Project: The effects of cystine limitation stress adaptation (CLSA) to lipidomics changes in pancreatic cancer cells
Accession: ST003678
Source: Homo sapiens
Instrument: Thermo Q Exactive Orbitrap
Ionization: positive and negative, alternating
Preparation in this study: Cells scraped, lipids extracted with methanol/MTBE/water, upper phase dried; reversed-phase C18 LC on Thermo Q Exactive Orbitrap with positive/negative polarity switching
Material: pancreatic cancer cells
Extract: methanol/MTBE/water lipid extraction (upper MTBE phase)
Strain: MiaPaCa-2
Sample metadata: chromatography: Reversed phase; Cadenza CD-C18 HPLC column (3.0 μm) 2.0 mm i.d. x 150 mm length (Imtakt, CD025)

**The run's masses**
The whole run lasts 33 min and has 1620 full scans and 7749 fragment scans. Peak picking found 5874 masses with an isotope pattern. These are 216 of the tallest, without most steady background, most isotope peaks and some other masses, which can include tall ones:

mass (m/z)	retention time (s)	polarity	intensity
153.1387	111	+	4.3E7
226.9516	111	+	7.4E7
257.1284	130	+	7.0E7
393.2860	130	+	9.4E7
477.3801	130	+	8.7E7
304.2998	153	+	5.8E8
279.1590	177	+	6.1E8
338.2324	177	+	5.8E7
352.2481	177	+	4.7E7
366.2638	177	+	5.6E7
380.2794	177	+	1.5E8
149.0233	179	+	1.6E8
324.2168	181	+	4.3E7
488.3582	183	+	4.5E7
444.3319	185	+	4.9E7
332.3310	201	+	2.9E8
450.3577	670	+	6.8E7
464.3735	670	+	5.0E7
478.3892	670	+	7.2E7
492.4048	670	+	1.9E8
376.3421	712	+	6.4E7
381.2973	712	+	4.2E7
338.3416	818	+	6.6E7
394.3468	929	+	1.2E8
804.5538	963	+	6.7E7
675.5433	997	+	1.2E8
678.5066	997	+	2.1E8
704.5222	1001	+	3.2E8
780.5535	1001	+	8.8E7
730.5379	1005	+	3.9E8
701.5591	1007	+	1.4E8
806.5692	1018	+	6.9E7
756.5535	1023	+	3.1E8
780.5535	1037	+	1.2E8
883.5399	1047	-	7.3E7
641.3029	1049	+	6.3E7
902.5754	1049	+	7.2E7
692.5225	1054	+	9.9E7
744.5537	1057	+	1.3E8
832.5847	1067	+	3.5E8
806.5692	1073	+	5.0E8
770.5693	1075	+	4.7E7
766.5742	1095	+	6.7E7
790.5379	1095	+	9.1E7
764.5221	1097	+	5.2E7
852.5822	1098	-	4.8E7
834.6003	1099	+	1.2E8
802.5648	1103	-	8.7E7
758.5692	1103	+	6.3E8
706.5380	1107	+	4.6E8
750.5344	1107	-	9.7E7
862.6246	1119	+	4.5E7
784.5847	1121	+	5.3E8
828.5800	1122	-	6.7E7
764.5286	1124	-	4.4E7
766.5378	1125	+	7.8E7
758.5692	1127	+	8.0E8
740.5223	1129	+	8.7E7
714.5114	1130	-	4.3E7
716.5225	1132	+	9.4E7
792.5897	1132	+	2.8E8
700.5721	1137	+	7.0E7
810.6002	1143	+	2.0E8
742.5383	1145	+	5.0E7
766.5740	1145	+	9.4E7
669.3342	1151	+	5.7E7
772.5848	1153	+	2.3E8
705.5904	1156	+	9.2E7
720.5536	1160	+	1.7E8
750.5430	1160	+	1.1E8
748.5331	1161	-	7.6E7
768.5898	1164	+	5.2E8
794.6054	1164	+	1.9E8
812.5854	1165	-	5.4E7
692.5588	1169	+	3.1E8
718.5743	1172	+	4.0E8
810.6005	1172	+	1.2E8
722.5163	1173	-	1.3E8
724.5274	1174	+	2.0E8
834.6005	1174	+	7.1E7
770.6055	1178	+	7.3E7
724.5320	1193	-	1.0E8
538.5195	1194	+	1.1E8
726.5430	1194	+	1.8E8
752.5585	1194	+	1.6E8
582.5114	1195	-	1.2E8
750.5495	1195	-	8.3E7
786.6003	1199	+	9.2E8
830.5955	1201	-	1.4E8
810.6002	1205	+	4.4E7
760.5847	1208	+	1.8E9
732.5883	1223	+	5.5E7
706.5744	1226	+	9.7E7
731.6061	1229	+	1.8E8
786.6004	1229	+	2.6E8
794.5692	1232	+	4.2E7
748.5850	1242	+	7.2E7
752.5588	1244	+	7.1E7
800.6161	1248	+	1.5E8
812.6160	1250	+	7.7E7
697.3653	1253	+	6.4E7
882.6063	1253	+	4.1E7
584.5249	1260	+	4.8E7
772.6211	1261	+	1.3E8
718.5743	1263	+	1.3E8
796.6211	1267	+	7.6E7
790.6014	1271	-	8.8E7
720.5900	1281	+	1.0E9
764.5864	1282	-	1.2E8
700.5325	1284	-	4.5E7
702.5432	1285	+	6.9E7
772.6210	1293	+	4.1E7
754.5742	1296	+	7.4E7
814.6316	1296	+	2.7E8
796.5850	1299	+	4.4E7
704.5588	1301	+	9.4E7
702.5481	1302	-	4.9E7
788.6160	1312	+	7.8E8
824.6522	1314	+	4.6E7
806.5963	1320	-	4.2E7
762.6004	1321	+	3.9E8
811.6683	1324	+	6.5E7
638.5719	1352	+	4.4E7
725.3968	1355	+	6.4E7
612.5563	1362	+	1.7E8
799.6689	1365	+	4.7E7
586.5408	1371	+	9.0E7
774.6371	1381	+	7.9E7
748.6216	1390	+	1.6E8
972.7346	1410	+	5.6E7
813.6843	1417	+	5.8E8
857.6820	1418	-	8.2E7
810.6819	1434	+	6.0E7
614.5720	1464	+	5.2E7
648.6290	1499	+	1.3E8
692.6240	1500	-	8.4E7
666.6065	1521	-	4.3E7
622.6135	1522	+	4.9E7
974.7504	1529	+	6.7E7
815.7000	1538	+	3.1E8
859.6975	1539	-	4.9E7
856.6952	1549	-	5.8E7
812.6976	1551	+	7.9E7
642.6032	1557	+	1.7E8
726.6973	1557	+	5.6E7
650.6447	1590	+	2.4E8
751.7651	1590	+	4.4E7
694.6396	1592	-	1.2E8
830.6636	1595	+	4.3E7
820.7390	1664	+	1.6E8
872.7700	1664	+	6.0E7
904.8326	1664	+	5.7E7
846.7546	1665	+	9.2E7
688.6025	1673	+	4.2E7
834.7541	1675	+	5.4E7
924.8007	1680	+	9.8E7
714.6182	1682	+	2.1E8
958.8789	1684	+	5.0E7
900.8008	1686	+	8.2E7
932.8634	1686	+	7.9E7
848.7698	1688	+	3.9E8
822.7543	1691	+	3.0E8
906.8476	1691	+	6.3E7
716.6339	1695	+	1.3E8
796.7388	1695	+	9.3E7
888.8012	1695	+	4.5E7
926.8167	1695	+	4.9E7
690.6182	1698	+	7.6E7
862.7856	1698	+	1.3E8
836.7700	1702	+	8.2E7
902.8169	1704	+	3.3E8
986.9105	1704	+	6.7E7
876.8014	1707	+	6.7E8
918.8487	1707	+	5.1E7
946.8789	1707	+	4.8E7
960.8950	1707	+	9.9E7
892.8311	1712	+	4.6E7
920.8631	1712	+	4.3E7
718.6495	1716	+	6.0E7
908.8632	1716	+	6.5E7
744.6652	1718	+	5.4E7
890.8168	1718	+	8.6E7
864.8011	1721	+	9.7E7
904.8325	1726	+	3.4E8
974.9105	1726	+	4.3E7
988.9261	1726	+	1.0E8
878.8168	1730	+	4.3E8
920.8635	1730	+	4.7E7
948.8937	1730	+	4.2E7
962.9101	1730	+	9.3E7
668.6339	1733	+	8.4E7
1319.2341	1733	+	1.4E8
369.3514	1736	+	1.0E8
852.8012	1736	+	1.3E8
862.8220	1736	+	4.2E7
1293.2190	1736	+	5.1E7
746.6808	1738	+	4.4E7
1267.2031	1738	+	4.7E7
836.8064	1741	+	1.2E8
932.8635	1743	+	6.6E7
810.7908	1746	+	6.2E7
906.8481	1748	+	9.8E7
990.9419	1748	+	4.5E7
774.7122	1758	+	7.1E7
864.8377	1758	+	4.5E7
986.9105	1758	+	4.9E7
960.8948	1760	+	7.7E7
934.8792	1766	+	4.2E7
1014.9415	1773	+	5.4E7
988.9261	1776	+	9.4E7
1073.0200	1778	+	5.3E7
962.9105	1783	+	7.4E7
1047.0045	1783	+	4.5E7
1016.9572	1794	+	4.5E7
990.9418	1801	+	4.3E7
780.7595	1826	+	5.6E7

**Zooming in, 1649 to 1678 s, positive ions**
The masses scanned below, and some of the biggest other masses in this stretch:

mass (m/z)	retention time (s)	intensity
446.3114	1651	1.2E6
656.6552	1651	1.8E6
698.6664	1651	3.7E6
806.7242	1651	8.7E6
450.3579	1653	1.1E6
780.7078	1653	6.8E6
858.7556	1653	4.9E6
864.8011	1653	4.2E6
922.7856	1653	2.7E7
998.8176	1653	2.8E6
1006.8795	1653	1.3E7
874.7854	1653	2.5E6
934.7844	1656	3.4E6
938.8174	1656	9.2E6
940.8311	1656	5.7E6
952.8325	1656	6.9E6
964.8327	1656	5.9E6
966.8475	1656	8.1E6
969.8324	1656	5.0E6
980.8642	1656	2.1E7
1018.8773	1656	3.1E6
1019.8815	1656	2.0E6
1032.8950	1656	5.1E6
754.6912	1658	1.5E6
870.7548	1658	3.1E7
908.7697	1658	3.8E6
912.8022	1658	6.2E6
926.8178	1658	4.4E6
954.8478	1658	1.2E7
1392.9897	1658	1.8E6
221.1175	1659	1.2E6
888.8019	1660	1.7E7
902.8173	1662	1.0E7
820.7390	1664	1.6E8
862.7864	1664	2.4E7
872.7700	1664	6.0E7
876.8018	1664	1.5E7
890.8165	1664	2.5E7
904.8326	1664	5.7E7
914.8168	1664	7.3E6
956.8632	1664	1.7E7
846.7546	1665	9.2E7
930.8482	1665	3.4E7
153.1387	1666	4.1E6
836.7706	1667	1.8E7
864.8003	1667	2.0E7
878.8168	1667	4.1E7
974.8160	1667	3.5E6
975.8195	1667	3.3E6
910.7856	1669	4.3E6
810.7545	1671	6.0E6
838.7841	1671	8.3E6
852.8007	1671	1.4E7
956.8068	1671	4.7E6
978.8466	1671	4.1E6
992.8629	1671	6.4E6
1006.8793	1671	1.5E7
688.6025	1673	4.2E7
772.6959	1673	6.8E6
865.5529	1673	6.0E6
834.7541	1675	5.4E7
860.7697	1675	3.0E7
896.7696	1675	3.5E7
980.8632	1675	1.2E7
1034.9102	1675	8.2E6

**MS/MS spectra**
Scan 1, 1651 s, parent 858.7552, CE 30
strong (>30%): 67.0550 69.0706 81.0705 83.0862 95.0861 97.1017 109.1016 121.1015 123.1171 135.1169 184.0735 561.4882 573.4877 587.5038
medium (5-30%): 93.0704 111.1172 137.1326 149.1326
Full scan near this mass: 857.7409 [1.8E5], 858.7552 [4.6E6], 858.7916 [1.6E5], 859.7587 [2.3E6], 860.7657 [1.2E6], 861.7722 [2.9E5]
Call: The ion is best explained as C54H100NO6+.
Fragment ions: 587.5038 C38H67O4+ | 573.4877 C37H65O4+ | 561.4882 C36H65O4+ | 149.1326 C11H17+ | 137.1326 C10H17+ | 135.1169 C10H15+ | 123.1171 C9H15+ | 121.1015 C9H13+ | 111.1172 C8H15+ | 109.1016 C8H13+ | 97.1017 C7H13+ | 95.0861 C7H11+ | 93.0704 C7H9+ | 83.0862 C6H11+ | 81.0705 C6H9+ | 69.0706 C5H9+ | 67.0550 C5H7+

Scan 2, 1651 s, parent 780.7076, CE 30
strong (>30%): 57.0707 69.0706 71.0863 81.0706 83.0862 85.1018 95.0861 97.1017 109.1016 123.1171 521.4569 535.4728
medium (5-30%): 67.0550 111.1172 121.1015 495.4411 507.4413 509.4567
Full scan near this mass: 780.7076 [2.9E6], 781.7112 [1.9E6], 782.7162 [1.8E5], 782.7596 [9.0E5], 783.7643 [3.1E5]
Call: The ion is C48H94NO6+. Class: Glycerolipids.
Fragment ions: 535.4728 C34H63O4+ | 521.4569 C33H61O4+ | 509.4567 C32H61O4+ | 507.4413 C32H59O4+ | 495.4411 C31H59O4+ | 123.1171 C9H15+ | 121.1015 C9H13+ | 111.1172 C8H15+ | 109.1016 C8H13+ | 97.1017 C7H13+ | 95.0861 C7H11+ | 85.1018 C6H13+ | 83.0862 C6H11+ | 81.0706 C6H9+ | 71.0863 C5H11+ | 69.0706 C5H9+ | 67.0550 C5H7+ | 57.0707 C4H9+

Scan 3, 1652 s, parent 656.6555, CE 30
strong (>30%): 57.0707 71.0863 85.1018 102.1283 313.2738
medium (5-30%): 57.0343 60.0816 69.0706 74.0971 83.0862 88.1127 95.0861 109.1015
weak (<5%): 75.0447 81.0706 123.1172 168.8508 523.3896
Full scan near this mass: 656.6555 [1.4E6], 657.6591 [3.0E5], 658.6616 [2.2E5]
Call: The ion is C41H86NO4+. Class: Glycerolipids.
Fragment ions: 313.2738 C19H37O3+ | 123.1172 C9H15+ | 109.1015 C8H13+ | 95.0861 C7H11+ | 85.1018 C6H13+ | 83.0862 C6H11+ | 81.0706 C6H9+ | 75.0447 C3H7O2+ | 71.0863 C5H11+ | 69.0706 C5H9+ | 57.0707 C4H9+ | 57.0343 C3H5O+

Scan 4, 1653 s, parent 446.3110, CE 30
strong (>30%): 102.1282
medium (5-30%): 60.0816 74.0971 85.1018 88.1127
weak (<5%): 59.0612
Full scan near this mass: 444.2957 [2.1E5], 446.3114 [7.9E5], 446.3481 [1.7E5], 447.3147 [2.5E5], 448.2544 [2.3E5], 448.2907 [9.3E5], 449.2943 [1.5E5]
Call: Formula candidates: C23H44NO7+ 0.77. If C23H44NO7+: peaks explained: 102.1282 C6H16N+, 88.1127 C5H14N+, 85.1018 C6H13+, 74.0971 C4H12N+, 60.0816 C3H10N+. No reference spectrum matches.

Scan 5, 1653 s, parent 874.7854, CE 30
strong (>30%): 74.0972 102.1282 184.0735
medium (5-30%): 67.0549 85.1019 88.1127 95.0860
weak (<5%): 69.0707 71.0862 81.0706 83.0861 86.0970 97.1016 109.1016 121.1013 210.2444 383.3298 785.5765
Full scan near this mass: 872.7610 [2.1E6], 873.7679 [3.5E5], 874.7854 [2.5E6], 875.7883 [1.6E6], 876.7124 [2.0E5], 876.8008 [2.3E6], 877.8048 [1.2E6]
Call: Small ions: 102.1282 C6H16N+, 95.0860 C7H11+, 88.1127 C5H14N+, 85.1019 C6H13+, 74.0972 C4H12N+, 67.0549 C5H7+. Formula: undetermined. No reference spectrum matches.

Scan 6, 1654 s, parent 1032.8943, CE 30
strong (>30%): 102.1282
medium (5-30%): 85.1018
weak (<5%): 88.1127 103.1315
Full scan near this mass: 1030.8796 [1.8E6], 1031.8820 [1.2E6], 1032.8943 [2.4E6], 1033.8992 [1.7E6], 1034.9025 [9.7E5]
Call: Ion formula probably C67H118NO6+. Class: Glycerolipids.
Fragment ions: 85.1018 C6H13+

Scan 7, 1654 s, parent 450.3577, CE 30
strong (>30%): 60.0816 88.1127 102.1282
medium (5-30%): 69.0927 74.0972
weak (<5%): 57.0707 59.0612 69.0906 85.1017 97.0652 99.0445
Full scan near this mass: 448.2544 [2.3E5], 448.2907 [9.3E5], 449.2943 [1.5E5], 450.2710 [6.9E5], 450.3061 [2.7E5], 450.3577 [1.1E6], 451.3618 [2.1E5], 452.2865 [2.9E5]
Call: Small ions: 102.1282 C6H16N+, 88.1127 C5H14N+, 74.0972 C4H12N+. Formula: undetermined. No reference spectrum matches.

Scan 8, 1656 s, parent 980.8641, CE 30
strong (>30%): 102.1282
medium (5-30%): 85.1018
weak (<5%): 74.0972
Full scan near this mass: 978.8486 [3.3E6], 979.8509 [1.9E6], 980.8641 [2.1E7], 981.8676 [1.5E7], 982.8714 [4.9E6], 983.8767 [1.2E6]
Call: The ion is C63H114NO6+.
Fragment ions: 85.1018 C6H13+

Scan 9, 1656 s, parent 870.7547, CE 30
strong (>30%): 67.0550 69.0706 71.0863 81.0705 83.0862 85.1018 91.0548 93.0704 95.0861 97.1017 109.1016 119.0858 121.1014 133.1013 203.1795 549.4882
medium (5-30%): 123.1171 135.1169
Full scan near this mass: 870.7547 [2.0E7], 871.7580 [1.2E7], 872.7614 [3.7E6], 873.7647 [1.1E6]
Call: Ion C55H100NO6+, likely [M+NH4]+ of C55H96O6; structure open. Class: Glycerolipids.
Fragment ions: 549.4882 C35H65O4+ | 203.1795 C15H23+ | 135.1169 C10H15+ | 133.1013 C10H13+ | 123.1171 C9H15+ | 121.1014 C9H13+ | 119.0858 C9H11+ | 109.1016 C8H13+ | 97.1017 C7H13+ | 95.0861 C7H11+ | 93.0704 C7H9+ | 91.0548 C7H7+ | 85.1018 C6H13+ | 83.0862 C6H11+ | 81.0705 C6H9+ | 71.0863 C5H11+ | 69.0706 C5H9+ | 67.0550 C5H7+

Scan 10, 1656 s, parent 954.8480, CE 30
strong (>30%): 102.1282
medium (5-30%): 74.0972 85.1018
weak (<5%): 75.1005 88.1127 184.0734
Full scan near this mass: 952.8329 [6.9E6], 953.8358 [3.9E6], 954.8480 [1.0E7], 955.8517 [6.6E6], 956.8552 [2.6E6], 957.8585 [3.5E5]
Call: Ion formula probably C61H112NO6+.
Fragment ions: 85.1018 C6H13+

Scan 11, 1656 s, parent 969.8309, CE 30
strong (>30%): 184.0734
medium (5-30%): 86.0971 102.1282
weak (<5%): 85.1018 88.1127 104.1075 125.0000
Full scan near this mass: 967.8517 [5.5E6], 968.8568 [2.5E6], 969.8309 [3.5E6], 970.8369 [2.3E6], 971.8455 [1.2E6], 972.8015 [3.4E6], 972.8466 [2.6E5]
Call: Small ions: 102.1282 C6H16N+, 86.0971 C5H12N+. Formula: undetermined. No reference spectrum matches.

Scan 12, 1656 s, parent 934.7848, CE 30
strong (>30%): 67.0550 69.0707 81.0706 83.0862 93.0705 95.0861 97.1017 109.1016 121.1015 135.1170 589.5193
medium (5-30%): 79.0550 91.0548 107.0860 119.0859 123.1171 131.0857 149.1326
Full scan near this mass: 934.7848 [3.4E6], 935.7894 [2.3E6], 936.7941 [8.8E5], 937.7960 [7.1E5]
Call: Ion C60H104NO6+, likely [M+NH4]+ of C60H100O6; structure open. Class: Glycerolipids.
Fragment ions: 589.5193 C38H69O4+ | 149.1326 C11H17+ | 135.1170 C10H15+ | 131.0857 C10H11+ | 123.1171 C9H15+ | 121.1015 C9H13+ | 119.0859 C9H11+ | 109.1016 C8H13+ | 107.0860 C8H11+ | 97.1017 C7H13+ | 95.0861 C7H11+ | 93.0705 C7H9+ | 91.0548 C7H7+ | 83.0862 C6H11+ | 81.0706 C6H9+ | 79.0550 C6H7+ | 69.0707 C5H9+ | 67.0550 C5H7+

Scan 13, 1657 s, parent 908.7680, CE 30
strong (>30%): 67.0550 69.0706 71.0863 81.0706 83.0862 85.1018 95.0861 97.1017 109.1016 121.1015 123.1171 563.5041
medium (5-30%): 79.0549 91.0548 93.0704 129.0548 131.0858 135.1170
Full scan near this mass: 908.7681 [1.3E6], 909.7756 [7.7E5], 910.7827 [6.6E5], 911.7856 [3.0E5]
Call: Ion C58H102NO6+, likely [M+NH4]+ of C58H98O6; structure open. Class: Glycerolipids.
Fragment ions: 563.5041 C36H67O4+ | 135.1170 C10H15+ | 131.0858 C10H11+ | 129.0548 C6H9O3+ | 123.1171 C9H15+ | 121.1015 C9H13+ | 109.1016 C8H13+ | 97.1017 C7H13+ | 95.0861 C7H11+ | 93.0704 C7H9+ | 91.0548 C7H7+ | 85.1018 C6H13+ | 83.0862 C6H11+ | 81.0706 C6H9+ | 79.0549 C6H7+ | 71.0863 C5H11+ | 69.0706 C5H9+ | 67.0550 C5H7+

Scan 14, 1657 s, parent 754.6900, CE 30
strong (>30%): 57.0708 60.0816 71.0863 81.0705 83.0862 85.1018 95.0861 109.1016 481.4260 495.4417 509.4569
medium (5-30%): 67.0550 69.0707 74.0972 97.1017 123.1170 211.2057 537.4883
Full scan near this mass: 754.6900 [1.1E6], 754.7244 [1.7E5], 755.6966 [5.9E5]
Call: The ion is C46H92NO6+. Class: Glycerolipids.
Fragment ions: 537.4883 C34H65O4+ | 509.4569 C32H61O4+ | 495.4417 C31H59O4+ | 481.4260 C30H57O4+ | 211.2057 C14H27O+ | 123.1170 C9H15+ | 109.1016 C8H13+ | 97.1017 C7H13+ | 95.0861 C7H11+ | 85.1018 C6H13+ | 83.0862 C6H11+ | 81.0705 C6H9+ | 71.0863 C5H11+ | 69.0707 C5H9+ | 67.0550 C5H7+ | 57.0708 C4H9+

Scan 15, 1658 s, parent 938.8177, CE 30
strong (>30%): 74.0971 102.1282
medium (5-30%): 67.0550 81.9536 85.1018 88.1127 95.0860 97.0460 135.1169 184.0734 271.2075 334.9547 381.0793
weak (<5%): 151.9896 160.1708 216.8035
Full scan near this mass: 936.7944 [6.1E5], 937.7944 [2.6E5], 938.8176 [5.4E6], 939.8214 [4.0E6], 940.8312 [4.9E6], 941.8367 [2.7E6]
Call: Ion formula probably C60H108NO6+. Class: Glycerolipids.
Fragment ions: 135.1169 C10H15+ | 95.0860 C7H11+ | 85.1018 C6H13+ | 67.0550 C5H7+

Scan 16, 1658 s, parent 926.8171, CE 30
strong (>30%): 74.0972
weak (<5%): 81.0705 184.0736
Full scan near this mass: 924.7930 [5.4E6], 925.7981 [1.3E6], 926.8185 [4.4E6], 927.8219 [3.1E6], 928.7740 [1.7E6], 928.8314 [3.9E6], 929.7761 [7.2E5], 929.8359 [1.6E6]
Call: Ion formula probably C59H108NO6+.

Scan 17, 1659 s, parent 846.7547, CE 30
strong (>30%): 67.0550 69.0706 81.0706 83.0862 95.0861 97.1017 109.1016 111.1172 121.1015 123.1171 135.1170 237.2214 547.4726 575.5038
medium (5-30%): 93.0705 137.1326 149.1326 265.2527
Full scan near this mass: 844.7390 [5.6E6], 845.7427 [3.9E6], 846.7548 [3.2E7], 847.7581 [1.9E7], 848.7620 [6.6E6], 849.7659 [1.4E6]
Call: Level 3: TG 50:3 | C53H96O6 | [M+NH4]+. Only the total of carbons and double bonds is known.
Fragment ions: 575.5038 C37H67O4+ | 547.4726 C35H63O4+ | 265.2527 C18H33O+ | 237.2214 C16H29O+ | 149.1326 C11H17+ | 137.1326 C10H17+ | 135.1170 C10H15+ | 123.1171 C9H15+ | 121.1015 C9H13+ | 111.1172 C8H15+ | 109.1016 C8H13+ | 97.1017 C7H13+ | 95.0861 C7H11+ | 93.0705 C7H9+ | 83.0862 C6H11+ | 81.0706 C6H9+ | 69.0706 C5H9+ | 67.0550 C5H7+

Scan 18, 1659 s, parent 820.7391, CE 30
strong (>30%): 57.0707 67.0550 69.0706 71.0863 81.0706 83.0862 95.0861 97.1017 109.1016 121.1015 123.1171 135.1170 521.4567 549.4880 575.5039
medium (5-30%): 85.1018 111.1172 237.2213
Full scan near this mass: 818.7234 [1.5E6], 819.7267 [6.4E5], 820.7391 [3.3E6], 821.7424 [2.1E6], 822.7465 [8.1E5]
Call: [M+NH4]+ of TG 48:2, C51H94O6 (rule-based lipid annotation). Sum composition; the individual chains are not resolved.
Fragment ions: 575.5039 C37H67O4+ | 549.4880 C35H65O4+ | 521.4567 C33H61O4+ | 237.2213 C16H29O+ | 135.1170 C10H15+ | 123.1171 C9H15+ | 121.1015 C9H13+ | 111.1172 C8H15+ | 109.1016 C8H13+ | 97.1017 C7H13+ | 95.0861 C7H11+ | 85.1018 C6H13+ | 83.0862 C6H11+ | 81.0706 C6H9+ | 71.0863 C5H11+ | 69.0706 C5H9+ | 67.0550 C5H7+ | 57.0707 C4H9+

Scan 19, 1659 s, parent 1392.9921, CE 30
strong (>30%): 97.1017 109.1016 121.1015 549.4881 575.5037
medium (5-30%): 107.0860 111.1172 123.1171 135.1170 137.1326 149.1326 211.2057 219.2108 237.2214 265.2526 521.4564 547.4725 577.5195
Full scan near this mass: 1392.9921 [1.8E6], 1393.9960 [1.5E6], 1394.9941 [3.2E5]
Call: The ion is C75H144NO17P2+. Class: Glycerophospholipids.
Fragment ions: 265.2526 C18H33O+ | 237.2214 C16H29O+ | 219.2108 C16H27+ | 211.2057 C14H27O+ | 149.1326 C11H17+ | 137.1326 C10H17+ | 135.1170 C10H15+ | 123.1171 C9H15+ | 121.1015 C9H13+ | 111.1172 C8H15+ | 109.1016 C8H13+ | 107.0860 C8H11+ | 97.1017 C7H13+

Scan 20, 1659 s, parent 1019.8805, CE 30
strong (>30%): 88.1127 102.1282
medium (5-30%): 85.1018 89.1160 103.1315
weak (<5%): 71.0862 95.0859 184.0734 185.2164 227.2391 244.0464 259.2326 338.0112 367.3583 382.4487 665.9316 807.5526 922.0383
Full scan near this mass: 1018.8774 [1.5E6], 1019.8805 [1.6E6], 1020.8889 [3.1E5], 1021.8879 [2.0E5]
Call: Ion formula probably C65H115N2O6+. This ion alone may not settle the call.
Fragment ions: 102.1282 C6H16N+ | 88.1127 C5H14N+ | 85.1018 C6H13+ | 71.0862 C5H11+

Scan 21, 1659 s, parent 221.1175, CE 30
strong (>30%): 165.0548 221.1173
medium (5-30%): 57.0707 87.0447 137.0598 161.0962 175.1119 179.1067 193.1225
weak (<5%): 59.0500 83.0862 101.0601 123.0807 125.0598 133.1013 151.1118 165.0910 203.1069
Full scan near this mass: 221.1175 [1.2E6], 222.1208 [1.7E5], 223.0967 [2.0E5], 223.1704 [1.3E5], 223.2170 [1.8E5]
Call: Ion C13H17O3+, likely [M+H]+ of C13H16O3; structure open.
Fragment ions: 221.1173 precursor | 203.1069 C13H15O2+ (loss of H2O) | 193.1225 C12H17O2+ (loss of CO) | 179.1067 C11H15O2+ (loss of C2H2O) | 175.1119 C12H15O+ (loss of CH2O2) | 165.0910 C10H13O2+ (loss of C3H4O) | 165.0548 C9H9O3+ (loss of C4H8) | 161.0962 C11H13O+ (loss of C2H4O2) | 151.1118 C10H15O+ (loss of C3H2O2) | 137.0598 C8H9O2+ (loss of C5H8O) | 133.1013 C10H13+ (loss of C3H4O3) | 125.0598 C7H9O2+ (loss of C6H8O) | 101.0601 C5H9O2+ | 87.0447 C4H7O2+ | 59.0500 C3H7O+ | 57.0707 C4H9+

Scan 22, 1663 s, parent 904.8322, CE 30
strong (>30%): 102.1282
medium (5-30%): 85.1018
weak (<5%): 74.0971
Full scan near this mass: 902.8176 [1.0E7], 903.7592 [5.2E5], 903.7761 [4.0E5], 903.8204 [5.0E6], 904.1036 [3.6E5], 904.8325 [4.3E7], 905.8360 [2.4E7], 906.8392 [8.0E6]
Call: Ion formula probably C57H110NO6+.
Fragment ions: 85.1018 C6H13+

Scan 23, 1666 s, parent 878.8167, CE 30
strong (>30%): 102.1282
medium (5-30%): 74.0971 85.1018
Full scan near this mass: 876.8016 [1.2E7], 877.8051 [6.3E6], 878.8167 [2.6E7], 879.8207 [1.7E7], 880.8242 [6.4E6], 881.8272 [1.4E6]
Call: Ion formula probably C55H108NO6+.
Fragment ions: 85.1018 C6H13+

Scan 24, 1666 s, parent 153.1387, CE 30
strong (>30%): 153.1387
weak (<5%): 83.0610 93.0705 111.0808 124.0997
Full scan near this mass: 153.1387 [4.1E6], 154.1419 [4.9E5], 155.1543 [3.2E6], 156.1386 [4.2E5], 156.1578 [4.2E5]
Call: The ion is C9H17N2+.
Fragment ions: 153.1387 precursor | 93.0705 C7H9+ (loss of C2H8N2) | 83.0610 C4H7N2+ (loss of C5H10)

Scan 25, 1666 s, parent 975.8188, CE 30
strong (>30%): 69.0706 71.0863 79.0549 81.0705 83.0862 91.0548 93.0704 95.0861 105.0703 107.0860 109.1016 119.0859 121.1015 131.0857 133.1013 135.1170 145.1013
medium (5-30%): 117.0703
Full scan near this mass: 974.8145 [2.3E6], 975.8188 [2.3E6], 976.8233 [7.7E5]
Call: Ion formula probably C63H108NO6+.

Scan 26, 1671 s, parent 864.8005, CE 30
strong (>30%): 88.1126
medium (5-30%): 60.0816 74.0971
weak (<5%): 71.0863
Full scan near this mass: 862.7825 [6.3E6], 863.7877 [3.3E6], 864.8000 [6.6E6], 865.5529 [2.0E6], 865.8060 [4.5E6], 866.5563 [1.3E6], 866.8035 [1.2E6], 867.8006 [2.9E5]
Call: Ion formula probably C54H106NO6+.
Fragment ions: 71.0863 C5H11+

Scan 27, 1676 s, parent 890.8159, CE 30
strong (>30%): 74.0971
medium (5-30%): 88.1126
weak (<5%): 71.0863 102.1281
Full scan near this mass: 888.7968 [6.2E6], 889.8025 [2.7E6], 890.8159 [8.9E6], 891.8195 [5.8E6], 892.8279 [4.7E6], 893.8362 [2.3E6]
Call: The ion is C56H108NO6+.

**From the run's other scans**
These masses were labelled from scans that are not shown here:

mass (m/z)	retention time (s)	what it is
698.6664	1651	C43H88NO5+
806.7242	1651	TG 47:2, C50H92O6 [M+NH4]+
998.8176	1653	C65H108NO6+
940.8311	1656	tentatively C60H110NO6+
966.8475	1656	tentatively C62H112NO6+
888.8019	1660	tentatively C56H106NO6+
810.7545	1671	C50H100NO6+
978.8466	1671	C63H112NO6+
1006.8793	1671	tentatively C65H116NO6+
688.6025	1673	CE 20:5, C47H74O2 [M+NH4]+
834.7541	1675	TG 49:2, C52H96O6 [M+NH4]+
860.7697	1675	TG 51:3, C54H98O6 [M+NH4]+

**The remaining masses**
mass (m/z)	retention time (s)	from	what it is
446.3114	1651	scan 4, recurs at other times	unlabelled (perhaps background, or a peak's tail)
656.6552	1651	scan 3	C41H86NO4+
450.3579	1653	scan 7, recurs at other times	unlabelled (perhaps background, or a peak's tail)
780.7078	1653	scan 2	C48H94NO6+
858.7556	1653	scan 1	C54H100NO6+
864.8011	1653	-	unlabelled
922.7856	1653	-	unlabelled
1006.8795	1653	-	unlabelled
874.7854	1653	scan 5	unlabelled
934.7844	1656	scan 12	probably C60H100O6 [M+NH4]+
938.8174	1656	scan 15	tentatively C60H108NO6+
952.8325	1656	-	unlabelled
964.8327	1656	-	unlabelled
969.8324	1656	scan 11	unlabelled
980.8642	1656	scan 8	C63H114NO6+
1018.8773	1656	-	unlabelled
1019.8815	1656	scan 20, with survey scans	probably an isotope peak of 1018.8773, and not the ion that its scan alone suggests
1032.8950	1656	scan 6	tentatively C67H118NO6+
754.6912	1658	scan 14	C46H92NO6+
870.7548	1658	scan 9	probably C55H96O6 [M+NH4]+
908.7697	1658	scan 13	probably C58H98O6 [M+NH4]+
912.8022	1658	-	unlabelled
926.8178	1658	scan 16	tentatively C59H108NO6+
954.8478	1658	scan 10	tentatively C61H112NO6+
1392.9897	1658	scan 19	C75H144NO17P2+
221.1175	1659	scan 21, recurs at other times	probably C13H16O3 [M+H]+ (perhaps background, or a peak's tail)
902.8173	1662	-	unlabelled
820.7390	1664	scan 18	TG 48:2, C51H94O6 [M+NH4]+
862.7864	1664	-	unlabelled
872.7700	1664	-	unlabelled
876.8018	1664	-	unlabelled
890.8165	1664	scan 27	C56H108NO6+
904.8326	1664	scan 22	tentatively C57H110NO6+
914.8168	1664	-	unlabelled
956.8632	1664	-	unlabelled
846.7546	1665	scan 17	TG 50:3, C53H96O6 [M+NH4]+
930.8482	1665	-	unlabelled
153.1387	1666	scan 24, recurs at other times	C9H17N2+ (perhaps background, or a peak's tail)
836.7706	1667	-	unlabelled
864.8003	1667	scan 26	tentatively C54H106NO6+
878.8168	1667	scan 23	tentatively C55H108NO6+
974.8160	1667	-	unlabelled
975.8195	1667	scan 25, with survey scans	probably an isotope peak of 974.8160
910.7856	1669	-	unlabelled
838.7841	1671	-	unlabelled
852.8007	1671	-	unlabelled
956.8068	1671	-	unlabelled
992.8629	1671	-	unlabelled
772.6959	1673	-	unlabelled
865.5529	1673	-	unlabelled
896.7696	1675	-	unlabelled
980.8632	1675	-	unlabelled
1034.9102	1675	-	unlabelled